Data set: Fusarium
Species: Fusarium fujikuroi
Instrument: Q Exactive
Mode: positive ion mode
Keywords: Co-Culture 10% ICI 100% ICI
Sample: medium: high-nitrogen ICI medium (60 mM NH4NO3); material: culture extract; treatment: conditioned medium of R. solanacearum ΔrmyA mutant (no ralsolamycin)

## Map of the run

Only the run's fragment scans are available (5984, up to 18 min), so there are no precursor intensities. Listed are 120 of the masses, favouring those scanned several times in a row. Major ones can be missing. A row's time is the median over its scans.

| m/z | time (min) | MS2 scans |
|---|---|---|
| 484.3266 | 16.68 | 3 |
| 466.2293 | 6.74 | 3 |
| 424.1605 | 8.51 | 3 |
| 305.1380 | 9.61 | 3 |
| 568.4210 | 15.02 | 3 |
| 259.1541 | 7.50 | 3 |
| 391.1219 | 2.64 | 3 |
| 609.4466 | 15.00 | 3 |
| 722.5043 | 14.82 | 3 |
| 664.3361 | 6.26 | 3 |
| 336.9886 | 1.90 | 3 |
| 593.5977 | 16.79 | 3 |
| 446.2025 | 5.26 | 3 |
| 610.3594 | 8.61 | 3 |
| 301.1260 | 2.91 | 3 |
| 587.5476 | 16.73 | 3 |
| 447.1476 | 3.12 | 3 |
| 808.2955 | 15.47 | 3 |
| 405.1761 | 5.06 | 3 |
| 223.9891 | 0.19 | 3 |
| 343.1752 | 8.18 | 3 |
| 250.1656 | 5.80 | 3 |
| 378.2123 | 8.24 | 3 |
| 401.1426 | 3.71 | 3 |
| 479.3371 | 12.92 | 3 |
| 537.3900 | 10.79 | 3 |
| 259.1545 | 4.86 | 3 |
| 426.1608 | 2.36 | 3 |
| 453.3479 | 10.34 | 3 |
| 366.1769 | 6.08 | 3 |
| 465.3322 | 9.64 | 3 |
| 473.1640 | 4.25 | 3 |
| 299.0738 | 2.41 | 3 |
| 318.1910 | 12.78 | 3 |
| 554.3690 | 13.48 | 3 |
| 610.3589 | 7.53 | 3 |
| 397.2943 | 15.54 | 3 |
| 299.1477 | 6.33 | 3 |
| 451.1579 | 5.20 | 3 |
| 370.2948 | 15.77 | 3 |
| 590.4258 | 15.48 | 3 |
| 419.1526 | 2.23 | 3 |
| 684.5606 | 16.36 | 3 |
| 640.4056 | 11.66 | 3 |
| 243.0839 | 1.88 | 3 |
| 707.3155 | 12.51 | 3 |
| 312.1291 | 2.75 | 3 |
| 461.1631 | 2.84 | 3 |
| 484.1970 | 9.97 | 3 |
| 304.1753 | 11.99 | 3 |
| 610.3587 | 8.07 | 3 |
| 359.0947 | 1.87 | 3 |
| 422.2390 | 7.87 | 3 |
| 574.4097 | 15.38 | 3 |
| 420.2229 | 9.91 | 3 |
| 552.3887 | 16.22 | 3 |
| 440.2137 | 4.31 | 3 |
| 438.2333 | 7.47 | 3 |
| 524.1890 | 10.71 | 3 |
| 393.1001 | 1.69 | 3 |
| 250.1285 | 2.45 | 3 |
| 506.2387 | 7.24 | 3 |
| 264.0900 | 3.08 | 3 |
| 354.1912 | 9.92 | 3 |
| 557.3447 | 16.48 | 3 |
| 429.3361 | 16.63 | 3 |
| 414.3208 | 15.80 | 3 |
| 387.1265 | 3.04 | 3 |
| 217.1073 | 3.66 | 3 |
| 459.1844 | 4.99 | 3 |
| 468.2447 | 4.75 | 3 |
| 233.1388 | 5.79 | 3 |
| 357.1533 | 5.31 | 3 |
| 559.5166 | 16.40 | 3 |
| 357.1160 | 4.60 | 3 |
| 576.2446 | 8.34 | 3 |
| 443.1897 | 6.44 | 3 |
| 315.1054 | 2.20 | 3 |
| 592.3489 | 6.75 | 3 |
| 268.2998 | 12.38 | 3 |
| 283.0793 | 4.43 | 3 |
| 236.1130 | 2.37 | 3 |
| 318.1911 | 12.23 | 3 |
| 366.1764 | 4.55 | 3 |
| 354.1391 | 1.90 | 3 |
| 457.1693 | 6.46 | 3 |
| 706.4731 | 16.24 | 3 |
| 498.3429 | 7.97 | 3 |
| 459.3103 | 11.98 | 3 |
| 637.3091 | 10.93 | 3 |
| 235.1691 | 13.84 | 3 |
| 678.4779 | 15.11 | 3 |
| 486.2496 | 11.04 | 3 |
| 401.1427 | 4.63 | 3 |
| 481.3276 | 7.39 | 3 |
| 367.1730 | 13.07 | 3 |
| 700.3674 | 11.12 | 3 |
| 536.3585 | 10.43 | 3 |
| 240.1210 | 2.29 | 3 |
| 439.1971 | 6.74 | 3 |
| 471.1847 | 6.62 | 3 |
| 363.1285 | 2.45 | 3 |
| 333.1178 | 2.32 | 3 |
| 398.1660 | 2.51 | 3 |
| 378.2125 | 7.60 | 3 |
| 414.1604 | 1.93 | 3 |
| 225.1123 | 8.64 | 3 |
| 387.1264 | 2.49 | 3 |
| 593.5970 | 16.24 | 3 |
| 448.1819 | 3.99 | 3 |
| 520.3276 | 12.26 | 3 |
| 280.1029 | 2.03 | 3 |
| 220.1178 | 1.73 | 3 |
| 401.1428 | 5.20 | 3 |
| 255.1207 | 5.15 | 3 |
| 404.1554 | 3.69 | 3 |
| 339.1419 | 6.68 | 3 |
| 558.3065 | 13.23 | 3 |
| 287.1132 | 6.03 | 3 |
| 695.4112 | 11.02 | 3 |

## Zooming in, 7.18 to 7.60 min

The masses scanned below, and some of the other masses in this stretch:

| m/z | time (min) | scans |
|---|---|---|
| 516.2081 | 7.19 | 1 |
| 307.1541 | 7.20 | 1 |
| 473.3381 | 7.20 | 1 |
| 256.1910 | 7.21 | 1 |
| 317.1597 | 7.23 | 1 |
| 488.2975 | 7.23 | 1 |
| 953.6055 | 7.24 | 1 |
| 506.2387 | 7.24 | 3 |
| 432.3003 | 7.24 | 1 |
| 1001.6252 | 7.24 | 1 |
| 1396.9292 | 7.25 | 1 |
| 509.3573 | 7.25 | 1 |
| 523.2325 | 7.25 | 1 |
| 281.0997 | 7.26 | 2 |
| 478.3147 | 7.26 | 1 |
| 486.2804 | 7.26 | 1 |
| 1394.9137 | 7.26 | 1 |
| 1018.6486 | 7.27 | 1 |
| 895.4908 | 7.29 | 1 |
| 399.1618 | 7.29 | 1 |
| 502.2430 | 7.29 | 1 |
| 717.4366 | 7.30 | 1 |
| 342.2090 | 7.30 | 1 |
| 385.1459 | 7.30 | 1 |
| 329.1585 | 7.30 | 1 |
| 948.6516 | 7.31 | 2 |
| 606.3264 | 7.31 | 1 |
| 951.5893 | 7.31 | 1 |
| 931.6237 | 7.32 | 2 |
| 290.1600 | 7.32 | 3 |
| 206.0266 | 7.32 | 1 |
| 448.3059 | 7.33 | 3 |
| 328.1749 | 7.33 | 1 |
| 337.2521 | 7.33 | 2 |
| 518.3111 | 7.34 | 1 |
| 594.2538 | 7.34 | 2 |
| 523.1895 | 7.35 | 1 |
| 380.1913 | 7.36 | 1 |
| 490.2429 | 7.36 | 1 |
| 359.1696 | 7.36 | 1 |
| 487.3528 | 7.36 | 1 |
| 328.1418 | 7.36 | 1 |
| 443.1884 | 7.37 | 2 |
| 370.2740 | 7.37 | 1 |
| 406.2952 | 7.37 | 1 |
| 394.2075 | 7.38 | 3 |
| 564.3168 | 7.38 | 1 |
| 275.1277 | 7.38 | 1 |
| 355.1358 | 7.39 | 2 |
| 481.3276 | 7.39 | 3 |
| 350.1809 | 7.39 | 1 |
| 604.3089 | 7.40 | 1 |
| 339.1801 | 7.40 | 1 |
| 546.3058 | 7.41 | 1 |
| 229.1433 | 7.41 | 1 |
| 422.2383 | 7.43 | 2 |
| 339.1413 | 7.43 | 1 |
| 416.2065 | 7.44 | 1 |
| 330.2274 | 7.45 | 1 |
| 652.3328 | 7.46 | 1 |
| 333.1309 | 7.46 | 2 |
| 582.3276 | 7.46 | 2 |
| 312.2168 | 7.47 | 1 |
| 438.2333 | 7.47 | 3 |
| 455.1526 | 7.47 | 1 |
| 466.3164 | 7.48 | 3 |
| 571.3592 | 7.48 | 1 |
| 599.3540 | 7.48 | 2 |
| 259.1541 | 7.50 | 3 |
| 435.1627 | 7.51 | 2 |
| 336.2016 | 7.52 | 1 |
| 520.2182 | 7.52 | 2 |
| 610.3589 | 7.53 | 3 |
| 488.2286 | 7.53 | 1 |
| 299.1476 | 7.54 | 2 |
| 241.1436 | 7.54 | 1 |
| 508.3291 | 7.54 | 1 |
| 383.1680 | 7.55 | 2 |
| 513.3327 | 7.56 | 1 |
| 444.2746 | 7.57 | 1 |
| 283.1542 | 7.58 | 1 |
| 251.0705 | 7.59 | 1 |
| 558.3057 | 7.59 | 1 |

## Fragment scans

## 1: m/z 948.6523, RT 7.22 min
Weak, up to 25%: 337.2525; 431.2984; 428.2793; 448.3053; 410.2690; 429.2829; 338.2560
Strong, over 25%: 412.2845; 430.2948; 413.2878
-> [2M+NH4]+ of C26H43NO6; probably glycocholic acid, CC(CCC(=O)NCC(=O)O)C1CCC2C3C(O)CC4CC(O)CCC4(C)C3CC(O)C12C or a near isomer. Class: Steroids and steroid derivatives. This ion alone may not settle the call.

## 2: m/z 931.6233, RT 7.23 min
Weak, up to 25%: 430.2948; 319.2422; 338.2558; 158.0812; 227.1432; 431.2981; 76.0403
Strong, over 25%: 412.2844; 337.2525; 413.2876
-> Appears at about the same time as scan 1, and the two masses fit one molecule, C26H43NO6, as [2M+NH4]+ there and [2M+H]+ here. That would make the ion C52H87N2O12+.
Fragment ions:
  76.0403 = C2H6NO2+
  158.0812 = C7H12NO3+
  227.1432 = C16H19O+
  319.2422 = C24H31+
  337.2525 = C24H33O+
  412.2844 = C26H38NO3+

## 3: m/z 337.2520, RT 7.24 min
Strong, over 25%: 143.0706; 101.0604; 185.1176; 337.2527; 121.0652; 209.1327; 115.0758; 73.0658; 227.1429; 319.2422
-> Mass differences fit H2O to 319.2422. Small ions: 101.0604 C5H9O2+, 73.0658 C4H9O+. No confident formula. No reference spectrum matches.

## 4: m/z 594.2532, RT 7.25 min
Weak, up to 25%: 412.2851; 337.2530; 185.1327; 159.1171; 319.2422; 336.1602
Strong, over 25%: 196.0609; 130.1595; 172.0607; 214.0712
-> Ion C29H40NO12+, likely [M+H]+ of C29H39NO12; structure open.
Fragment ions:
  130.1595 = C8H20N+
  159.1171 = C12H15+
  172.0607 = C7H10NO4+
  185.1327 = C14H17+
  196.0609 = C9H10NO4+
  214.0712 = C9H12NO5+
  319.2422 = C24H31+
  336.1602 = C21H22NO3+
  337.2530 = C24H33O+

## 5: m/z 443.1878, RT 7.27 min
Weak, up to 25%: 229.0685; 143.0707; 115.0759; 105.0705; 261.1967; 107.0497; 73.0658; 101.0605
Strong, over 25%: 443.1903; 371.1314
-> Small ions: 105.0705 C8H9+, 101.0605 C5H9O2+, 73.0658 C4H9O+. No confident formula. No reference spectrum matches.

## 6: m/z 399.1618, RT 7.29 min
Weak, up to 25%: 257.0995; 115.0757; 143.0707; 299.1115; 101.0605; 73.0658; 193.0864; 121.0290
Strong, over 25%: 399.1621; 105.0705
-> Small ions: 105.0705 C8H9+, 101.0605 C5H9O2+, 73.0658 C4H9O+. Ranked ion formulas (unconfirmed): C23H27O4S+, score 0.27; C17H28NaO9+, score 0.11. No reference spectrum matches.

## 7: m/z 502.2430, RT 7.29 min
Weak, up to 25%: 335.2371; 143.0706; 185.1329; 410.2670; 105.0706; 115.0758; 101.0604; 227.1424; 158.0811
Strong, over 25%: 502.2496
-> Small ions: 105.0706 C8H9+, 101.0604 C5H9O2+. No confident formula. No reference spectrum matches.

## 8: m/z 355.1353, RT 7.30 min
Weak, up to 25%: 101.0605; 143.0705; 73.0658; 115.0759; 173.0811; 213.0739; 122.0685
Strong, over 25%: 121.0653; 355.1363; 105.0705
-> Small ions: 105.0705 C8H9+, 101.0605 C5H9O2+, 73.0658 C4H9O+. Ranked ion formulas (unconfirmed): C12H23N2O10+, score 0.11. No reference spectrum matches.

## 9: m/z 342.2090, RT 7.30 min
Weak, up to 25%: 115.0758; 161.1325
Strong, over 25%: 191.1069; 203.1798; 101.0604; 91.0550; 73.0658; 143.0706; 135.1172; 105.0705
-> Tentative composition C18H32NO3S+.
Fragment ions:
  73.0658 = C4H9O+
  91.0550 = C7H7+
  101.0604 = C5H9O2+
  105.0705 = C8H9+
  115.0758 = C6H11O2+
  135.1172 = C10H15+
  161.1325 = C12H17+
  191.1069 = C12H15O2+
  203.1798 = C15H23+
Candidates for C18H31NO3S [M+H]+, with the chance of each:
  S-12-hydroxyfarnesyl-cysteine, CC(=CCCC(C)=CCCC(C)=CCSCC(N)C(=O)O)CO (0.06)
  CC(C)C1CCC(C)C2CCC(C=O)C(SCC(N)C(=O)O)C12 (in silico) (0.04)
  none of these (0.90)

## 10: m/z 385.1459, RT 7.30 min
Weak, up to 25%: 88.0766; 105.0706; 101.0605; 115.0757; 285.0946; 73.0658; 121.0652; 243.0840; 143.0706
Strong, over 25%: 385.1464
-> Ion C16H26NaO9+, likely [M+Na]+ of C16H26O9; structure open. This ion alone may not settle the call.
Fragment ions:
  73.0658 = C4H9O+
  101.0605 = C5H9O2+
  105.0706 = C8H9+
  115.0757 = C6H11O2+
  121.0652 = C8H9O+
  243.0840 = C9H16NaO6+
  285.0946 = C11H18NaO7+
  385.1464 = precursor

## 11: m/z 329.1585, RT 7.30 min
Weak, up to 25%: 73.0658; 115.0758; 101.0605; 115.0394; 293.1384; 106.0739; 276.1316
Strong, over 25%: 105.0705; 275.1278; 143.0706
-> Mass differences fit 2 H2O to 293.1384, 3 H2O to 275.1278. Ranked ion formulas (unconfirmed): C16H25O7+, score 0.63. The first would be C16H24O7 as [M+H]+. Assuming C16H25O7+: assigned product ions: 293.1384 C16H21O5+, 275.1278 C16H19O4+, 115.0758 C6H11O2+, 115.0394 C5H7O3+, 105.0705 C8H9+, 101.0605 C5H9O2+, 73.0658 C4H9O+. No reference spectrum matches.

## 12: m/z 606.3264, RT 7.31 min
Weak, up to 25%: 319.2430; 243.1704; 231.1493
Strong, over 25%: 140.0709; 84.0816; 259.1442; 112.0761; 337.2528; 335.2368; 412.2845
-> Small ions: 84.0816 C5H10N+. No confident formula. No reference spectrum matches.

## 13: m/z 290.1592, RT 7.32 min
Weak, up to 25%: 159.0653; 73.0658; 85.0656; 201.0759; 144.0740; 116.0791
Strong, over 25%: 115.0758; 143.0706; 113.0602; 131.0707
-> Ion C13H24NO6+, likely [M+NH4]+ of C13H20O6; structure open.
Fragment ions:
  73.0658 = C4H9O+
  85.0656 = C5H9O+
  113.0602 = C6H9O2+
  115.0758 = C6H11O2+
  131.0707 = C6H11O3+
  159.0653 = C7H11O4+
  201.0759 = C9H13O5+

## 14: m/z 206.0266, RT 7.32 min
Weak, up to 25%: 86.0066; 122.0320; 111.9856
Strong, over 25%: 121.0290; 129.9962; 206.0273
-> Ion C10H8NO2S+, likely [M+H]+ of C10H7NO2S; structure open. Class: Organooxygen compounds.
Fragment ions:
  86.0066 = C3H4NS+
  111.9856 = C4H2NOS+
  121.0290 = C7H5O2+
  129.9962 = C4H4NO2S+
  206.0273 = precursor
Candidates for C10H7NO2S [M+H]+, with the chance of each:
  (4-hydroxyphenyl)-(1,3-thiazol-2-yl)methanone, O=C(c1ccc(O)cc1)c1nccs1 (0.44)
  (2-hydroxyphenyl)-(1,3-thiazol-2-yl)methanone, O=C(c1nccs1)c1ccccc1O (0.32)
  none of these (0.24)

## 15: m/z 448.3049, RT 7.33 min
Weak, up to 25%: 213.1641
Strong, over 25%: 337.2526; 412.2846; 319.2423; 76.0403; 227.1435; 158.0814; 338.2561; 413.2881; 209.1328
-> Ion formula C26H42NO5+; adduct and structure open. Class: Steroids and steroid derivatives.
Fragment ions:
  76.0403 = C2H6NO2+
  158.0814 = C7H12NO3+
  209.1328 = C16H17+
  213.1641 = C16H21+
  227.1435 = C16H19O+
  319.2423 = C24H31+
  337.2526 = C24H33O+
  412.2846 = C26H38NO3+

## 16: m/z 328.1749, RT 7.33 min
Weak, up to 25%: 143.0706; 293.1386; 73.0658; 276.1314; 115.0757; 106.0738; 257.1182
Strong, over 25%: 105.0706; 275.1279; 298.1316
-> Mass differences fit H2O + NH3 to 293.1386. Ranked ion formulas (unconfirmed): C16H26NO6+, score 0.70. Assuming C16H26NO6+: peaks explained: 298.1316 C14H20NO6+, 293.1386 C16H21O5+, 275.1279 C16H19O4+, 257.1182 C16H17O3+, 115.0757 C6H11O2+, 105.0706 C8H9+, 73.0658 C4H9O+. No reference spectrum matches.

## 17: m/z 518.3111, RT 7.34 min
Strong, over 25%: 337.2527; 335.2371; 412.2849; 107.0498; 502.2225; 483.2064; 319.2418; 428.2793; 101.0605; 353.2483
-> Small ions: 101.0605 C5H9O2+. Ranked ion formulas (unconfirmed): C29H44NO7+, score 0.24. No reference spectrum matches.

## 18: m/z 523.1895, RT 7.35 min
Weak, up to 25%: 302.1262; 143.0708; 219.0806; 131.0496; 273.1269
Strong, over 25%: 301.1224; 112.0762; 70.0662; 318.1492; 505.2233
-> Small ions: 70.0662 C4H8N+. No confident formula. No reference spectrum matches.

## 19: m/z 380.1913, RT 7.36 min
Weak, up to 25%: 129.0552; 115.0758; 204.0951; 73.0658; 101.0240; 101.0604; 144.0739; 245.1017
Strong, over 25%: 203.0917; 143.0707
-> Ion C16H30NO9+, likely [M+NH4]+ of C16H26O9; structure open.
Fragment ions:
  73.0658 = C4H9O+
  101.0240 = C4H5O3+
  101.0604 = C5H9O2+
  115.0758 = C6H11O2+
  129.0552 = C6H9O3+
  203.0917 = C9H15O5+
  245.1017 = C11H17O6+

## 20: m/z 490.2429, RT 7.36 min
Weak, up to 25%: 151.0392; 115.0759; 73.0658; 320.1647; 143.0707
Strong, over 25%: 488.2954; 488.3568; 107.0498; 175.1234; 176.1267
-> Small ions: 73.0658 C4H9O+. No confident formula. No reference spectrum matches.

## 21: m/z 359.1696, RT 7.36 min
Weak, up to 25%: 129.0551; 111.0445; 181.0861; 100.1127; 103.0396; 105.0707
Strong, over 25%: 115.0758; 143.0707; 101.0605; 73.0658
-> Ranked ion formulas (unconfirmed): C17H27O8+, score 0.70. The first would be C17H26O8 as [M+H]+. Assuming C17H27O8+: peaks explained: 181.0861 C10H13O3+, 129.0551 C6H9O3+, 115.0758 C6H11O2+, 111.0445 C6H7O2+, 105.0707 C8H9+, 103.0396 C4H7O3+, 101.0605 C5H9O2+, 73.0658 C4H9O+. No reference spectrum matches.

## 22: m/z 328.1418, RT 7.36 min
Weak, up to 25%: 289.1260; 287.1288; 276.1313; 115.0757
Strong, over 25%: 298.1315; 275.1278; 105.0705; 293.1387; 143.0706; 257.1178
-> Mass differences fit CH2O to 298.1315. Small ions: 105.0705 C8H9+. No confident formula. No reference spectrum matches.

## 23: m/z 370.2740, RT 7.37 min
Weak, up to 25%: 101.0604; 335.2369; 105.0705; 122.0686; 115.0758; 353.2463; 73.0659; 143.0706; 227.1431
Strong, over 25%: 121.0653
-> Ion formula C24H36NO2+; adduct and structure open.
Fragment ions:
  73.0659 = C4H9O+
  101.0604 = C5H9O2+
  105.0705 = C8H9+
  115.0758 = C6H11O2+
  121.0653 = C8H9O+
  227.1431 = C16H19O+
  335.2369 = C24H31O+

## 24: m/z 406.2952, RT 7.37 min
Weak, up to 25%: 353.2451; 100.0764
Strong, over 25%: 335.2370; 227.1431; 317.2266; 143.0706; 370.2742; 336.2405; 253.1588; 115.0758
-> Ion C24H40NO4+, likely [M+H]+ of C24H39NO4; structure open.
Fragment ions:
  100.0764 = C5H10NO+
  115.0758 = C6H11O2+
  317.2266 = C24H29+
  335.2370 = C24H31O+
  370.2742 = C24H36NO2+

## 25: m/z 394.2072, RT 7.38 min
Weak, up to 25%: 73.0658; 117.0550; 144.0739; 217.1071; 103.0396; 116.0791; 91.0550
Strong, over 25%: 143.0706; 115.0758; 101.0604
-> Tentative composition C17H32NO9+.
Fragment ions:
  73.0658 = C4H9O+
  91.0550 = C7H7+
  101.0604 = C5H9O2+
  103.0396 = C4H7O3+
  115.0758 = C6H11O2+
  117.0550 = C5H9O3+
  217.1071 = C10H17O5+

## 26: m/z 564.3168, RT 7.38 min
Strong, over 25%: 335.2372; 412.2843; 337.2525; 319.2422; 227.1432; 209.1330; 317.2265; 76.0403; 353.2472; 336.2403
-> Ion C30H46NO9+, likely [M+H]+ of C30H45NO9; structure open.
Fragment ions:
  76.0403 = C2H6NO2+
  209.1330 = C16H17+
  227.1432 = C16H19O+
  319.2422 = C24H31+
  335.2372 = C24H31O+
  337.2525 = C24H33O+
  353.2472 = C24H33O2+
  412.2843 = C26H38NO3+

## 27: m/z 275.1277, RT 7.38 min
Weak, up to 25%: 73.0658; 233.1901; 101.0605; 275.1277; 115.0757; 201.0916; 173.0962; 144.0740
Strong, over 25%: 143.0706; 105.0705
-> Ion formula C16H19O4+; adduct and structure open.
Fragment ions:
  73.0658 = C4H9O+
  101.0605 = C5H9O2+
  105.0705 = C8H9+
  115.0757 = C6H11O2+
  173.0962 = C12H13O+
  201.0916 = C13H13O2+
  275.1277 = precursor

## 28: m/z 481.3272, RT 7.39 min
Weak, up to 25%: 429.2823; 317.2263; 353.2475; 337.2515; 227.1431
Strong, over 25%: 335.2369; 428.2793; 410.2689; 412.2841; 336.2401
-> Tentatively 7-oxo-glycodeoxycholate, CC(CCC(=O)NCC(=O)O)C1CCC2C3C(=O)CC4CC(O)CCC4(C)C3CC(O)C12C or a related isomer (C26H41NO6, [M+NH4]+). Class: Steroids and steroid derivatives.
Fragment ions:
  227.1431 = C16H19O+
  317.2263 = C24H29+
  335.2369 = C24H31O+
  337.2515 = C19H33N2O3+
  353.2475 = C24H33O2+
  410.2689 = C26H36NO3+
  428.2793 = C26H38NO4+
Candidates for C26H41NO6 [M+NH4]+, with the chance of each:
  7-oxo-glycodeoxycholate, CC(CCC(=O)NCC(=O)O)C1CCC2C3C(=O)CC4CC(O)CCC4(C)C3CC(O)C12C (0.36)
  none of these (0.64)

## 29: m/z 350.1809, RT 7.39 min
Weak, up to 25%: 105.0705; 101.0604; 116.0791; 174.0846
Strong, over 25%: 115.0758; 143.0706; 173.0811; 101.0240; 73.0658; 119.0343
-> Ion C15H28NO8+, likely [M+NH4]+ of C15H24O8; structure open.
Fragment ions:
  73.0658 = C4H9O+
  101.0240 = C4H5O3+
  101.0604 = C5H9O2+
  105.0705 = C8H9+
  115.0758 = C6H11O2+
  119.0343 = C4H7O4+
  173.0811 = C8H13O4+

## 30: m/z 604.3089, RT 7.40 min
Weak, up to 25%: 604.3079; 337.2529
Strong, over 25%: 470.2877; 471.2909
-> Ion C30H47NNaO10+, likely [M+Na]+ of C30H47NO10; structure open.
Fragment ions:
  470.2877 = C26H41NNaO5+
  604.3079 = precursor
Candidates for C30H47NO10 [M+Na]+, with the chance of each:
  CC(CCC(=O)NCC(=O)O)C1CCC2C3C(O)CC4CC(OC(=O)C(O)CC(=O)O)CCC4(C)C3CC(O)C12C (in silico) (0.13)
  none of these (0.87)

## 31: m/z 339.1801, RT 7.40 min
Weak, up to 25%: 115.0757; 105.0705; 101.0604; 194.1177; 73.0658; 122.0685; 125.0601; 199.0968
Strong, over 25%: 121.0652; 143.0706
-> Small ions: 105.0705 C8H9+, 101.0604 C5H9O2+, 73.0658 C4H9O+. Ranked ion formulas (unconfirmed): C18H27O6+, score 0.45. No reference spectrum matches.

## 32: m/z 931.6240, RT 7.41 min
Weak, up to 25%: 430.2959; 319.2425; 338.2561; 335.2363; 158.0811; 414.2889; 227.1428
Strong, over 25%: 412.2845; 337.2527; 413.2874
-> Appears at about the same time as scan 1, and together they fit one molecule, C26H43NO6, as [2M+NH4]+ there and [2M+H]+ here. That would make the ion C52H87N2O12+.
Fragment ions:
  158.0811 = C7H12NO3+
  227.1428 = C16H19O+
  319.2425 = C24H31+
  337.2527 = C24H33O+
  412.2845 = C26H38NO3+
  430.2959 = C26H40NO4+

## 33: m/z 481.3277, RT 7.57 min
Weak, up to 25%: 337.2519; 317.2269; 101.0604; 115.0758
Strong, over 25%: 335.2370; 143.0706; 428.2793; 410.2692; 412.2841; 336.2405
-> Ion C26H45N2O6+, likely [M+NH4]+ of C26H41NO6; structure open. Class: Steroids and steroid derivatives.
Fragment ions:
  101.0604 = C5H9O2+
  115.0758 = C6H11O2+
  317.2269 = C24H29+
  335.2370 = C24H31O+
  410.2692 = C26H36NO3+
  428.2793 = C26H38NO4+
Candidates for C26H41NO6 [M+NH4]+, with the chance of each:
  7-oxo-glycodeoxycholate, CC(CCC(=O)NCC(=O)O)C1CCC2C3C(=O)CC4CC(O)CCC4(C)C3CC(O)C12C (0.31)
  none of these (0.69)

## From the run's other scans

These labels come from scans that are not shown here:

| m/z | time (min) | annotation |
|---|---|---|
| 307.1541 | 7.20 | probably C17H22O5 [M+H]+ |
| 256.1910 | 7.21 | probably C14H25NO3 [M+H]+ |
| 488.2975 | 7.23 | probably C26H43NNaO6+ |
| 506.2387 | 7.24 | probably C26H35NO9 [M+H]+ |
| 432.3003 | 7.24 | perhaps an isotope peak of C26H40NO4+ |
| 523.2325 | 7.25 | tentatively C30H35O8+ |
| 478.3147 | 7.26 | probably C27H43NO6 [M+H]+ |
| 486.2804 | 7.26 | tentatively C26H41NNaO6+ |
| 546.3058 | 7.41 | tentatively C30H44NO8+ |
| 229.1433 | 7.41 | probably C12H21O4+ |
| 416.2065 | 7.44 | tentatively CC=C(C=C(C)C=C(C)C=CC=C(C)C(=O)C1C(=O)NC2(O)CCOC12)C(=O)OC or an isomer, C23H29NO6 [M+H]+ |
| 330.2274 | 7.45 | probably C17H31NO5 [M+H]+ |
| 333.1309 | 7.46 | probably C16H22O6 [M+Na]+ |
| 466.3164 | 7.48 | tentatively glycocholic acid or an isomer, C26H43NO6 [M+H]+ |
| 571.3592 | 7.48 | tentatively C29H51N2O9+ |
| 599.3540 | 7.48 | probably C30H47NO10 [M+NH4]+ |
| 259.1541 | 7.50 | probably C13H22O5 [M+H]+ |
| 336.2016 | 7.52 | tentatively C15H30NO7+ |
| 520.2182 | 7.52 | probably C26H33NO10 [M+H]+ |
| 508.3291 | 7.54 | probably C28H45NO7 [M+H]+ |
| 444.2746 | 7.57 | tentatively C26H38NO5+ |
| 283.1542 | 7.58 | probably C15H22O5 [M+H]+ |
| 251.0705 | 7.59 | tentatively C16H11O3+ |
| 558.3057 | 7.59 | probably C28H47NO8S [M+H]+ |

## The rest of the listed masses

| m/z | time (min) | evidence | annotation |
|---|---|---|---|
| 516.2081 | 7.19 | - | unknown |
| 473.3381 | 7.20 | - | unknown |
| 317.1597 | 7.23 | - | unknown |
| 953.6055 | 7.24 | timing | probably [2M+Na]+ of the molecule that gives 948.6516 (likely glycocholic acid or an isomer) |
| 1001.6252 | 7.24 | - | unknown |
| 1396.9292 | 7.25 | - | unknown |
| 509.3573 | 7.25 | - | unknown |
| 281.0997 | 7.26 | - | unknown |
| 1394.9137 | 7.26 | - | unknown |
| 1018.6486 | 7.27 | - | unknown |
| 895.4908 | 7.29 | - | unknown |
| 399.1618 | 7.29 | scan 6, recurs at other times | unknown (perhaps background, or a peak's tail) |
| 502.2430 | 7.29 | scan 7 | unknown |
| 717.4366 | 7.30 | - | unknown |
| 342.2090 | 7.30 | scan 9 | tentatively C18H32NO3S+ |
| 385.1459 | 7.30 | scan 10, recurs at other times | probably C16H26O9 [M+Na]+ (perhaps background, or a peak's tail) |
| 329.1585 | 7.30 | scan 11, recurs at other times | unknown (perhaps background, or a peak's tail) |
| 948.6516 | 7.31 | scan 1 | likely glycocholic acid or an isomer, C26H43NO6 [2M+NH4]+ |
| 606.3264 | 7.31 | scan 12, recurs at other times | unknown (perhaps background, or a peak's tail) |
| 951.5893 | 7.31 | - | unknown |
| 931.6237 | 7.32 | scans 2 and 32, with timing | probably [2M+H]+ of the molecule that gives 948.6516 (likely glycocholic acid or an isomer) |
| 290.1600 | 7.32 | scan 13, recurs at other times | probably C13H20O6 [M+NH4]+ (perhaps background, or a peak's tail) |
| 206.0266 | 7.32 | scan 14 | probably C10H7NO2S [M+H]+ |
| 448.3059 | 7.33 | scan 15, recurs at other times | C26H42NO5+ (perhaps background, or a peak's tail) |
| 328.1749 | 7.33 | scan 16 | unknown |
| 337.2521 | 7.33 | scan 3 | unknown |
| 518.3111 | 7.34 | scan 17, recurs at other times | unknown (perhaps background, or a peak's tail) |
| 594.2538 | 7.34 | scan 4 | probably C29H39NO12 [M+H]+ |
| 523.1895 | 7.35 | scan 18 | unknown |
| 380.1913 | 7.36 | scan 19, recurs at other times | probably C16H26O9 [M+NH4]+ (perhaps background, or a peak's tail) |
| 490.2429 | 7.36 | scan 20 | unknown |
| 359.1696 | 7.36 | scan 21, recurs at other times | unknown (perhaps background, or a peak's tail) |
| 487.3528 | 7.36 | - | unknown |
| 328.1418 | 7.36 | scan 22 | unknown |
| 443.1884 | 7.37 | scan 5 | unknown |
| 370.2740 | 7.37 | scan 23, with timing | probably [M+H-2H2O]+ of the molecule that gives 406.2952 (C24H39NO4) |
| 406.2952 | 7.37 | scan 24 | probably C24H39NO4 [M+H]+ |
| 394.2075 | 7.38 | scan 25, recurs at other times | tentatively C17H32NO9+ (perhaps background, or a peak's tail) |
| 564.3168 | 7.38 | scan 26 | probably C30H45NO9 [M+H]+ |
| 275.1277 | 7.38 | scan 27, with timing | probably [M+H-2H2O]+ of the molecule that gives 333.1309 (C16H22O6) |
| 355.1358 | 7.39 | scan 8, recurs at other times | unknown (perhaps background, or a peak's tail) |
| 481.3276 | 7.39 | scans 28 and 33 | tentatively 7-oxo-glycodeoxycholate or an isomer, C26H41NO6 [M+NH4]+ |
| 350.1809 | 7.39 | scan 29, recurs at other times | probably C15H24O8 [M+NH4]+ (perhaps background, or a peak's tail) |
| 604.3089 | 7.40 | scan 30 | probably C30H47NO10 [M+Na]+ |
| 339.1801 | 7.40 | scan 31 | unknown |
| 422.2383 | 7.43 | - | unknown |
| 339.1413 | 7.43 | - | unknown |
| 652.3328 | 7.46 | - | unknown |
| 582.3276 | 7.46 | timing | probably [M+H]+ of the molecule that gives 604.3089 (C30H47NO10) |
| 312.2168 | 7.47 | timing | probably [M+H-H2O]+ of the molecule that gives 330.2274 (C17H31NO5) |
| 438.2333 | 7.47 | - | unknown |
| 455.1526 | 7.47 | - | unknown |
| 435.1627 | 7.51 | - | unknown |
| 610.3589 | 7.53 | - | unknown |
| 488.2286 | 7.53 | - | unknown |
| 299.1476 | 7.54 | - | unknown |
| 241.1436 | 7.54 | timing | probably [M+H-H2O]+ of the molecule that gives 259.1541 (C13H22O5) |
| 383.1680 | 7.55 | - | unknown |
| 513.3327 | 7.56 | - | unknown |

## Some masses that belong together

- At 7.31 min, 3 masses probably come from one molecule, likely glycocholic acid or an isomer (C26H43NO6): 948.6516 [2M+NH4]+, 931.6237 [2M+H]+ and 953.6055 [2M+Na]+.
- At 7.37 min, 2 masses probably come from one molecule, C24H39NO4: 406.2952 [M+H]+ and 370.2740 [M+H-2H2O]+.
- At 7.40 min, 2 masses probably come from one molecule, C30H47NO10: 604.3089 [M+Na]+ and 582.3276 [M+H]+.
- At 7.45 min, 2 masses probably come from one molecule, C17H31NO5: 330.2274 [M+H]+ and 312.2168 [M+H-H2O]+.
- At 7.46 min, 2 masses probably come from one molecule, C16H22O6: 333.1309 [M+Na]+ and 275.1277 [M+H-2H2O]+.
- At 7.50 min, 2 masses probably come from one molecule, C13H22O5: 259.1541 [M+H]+ and 241.1436 [M+H-H2O]+.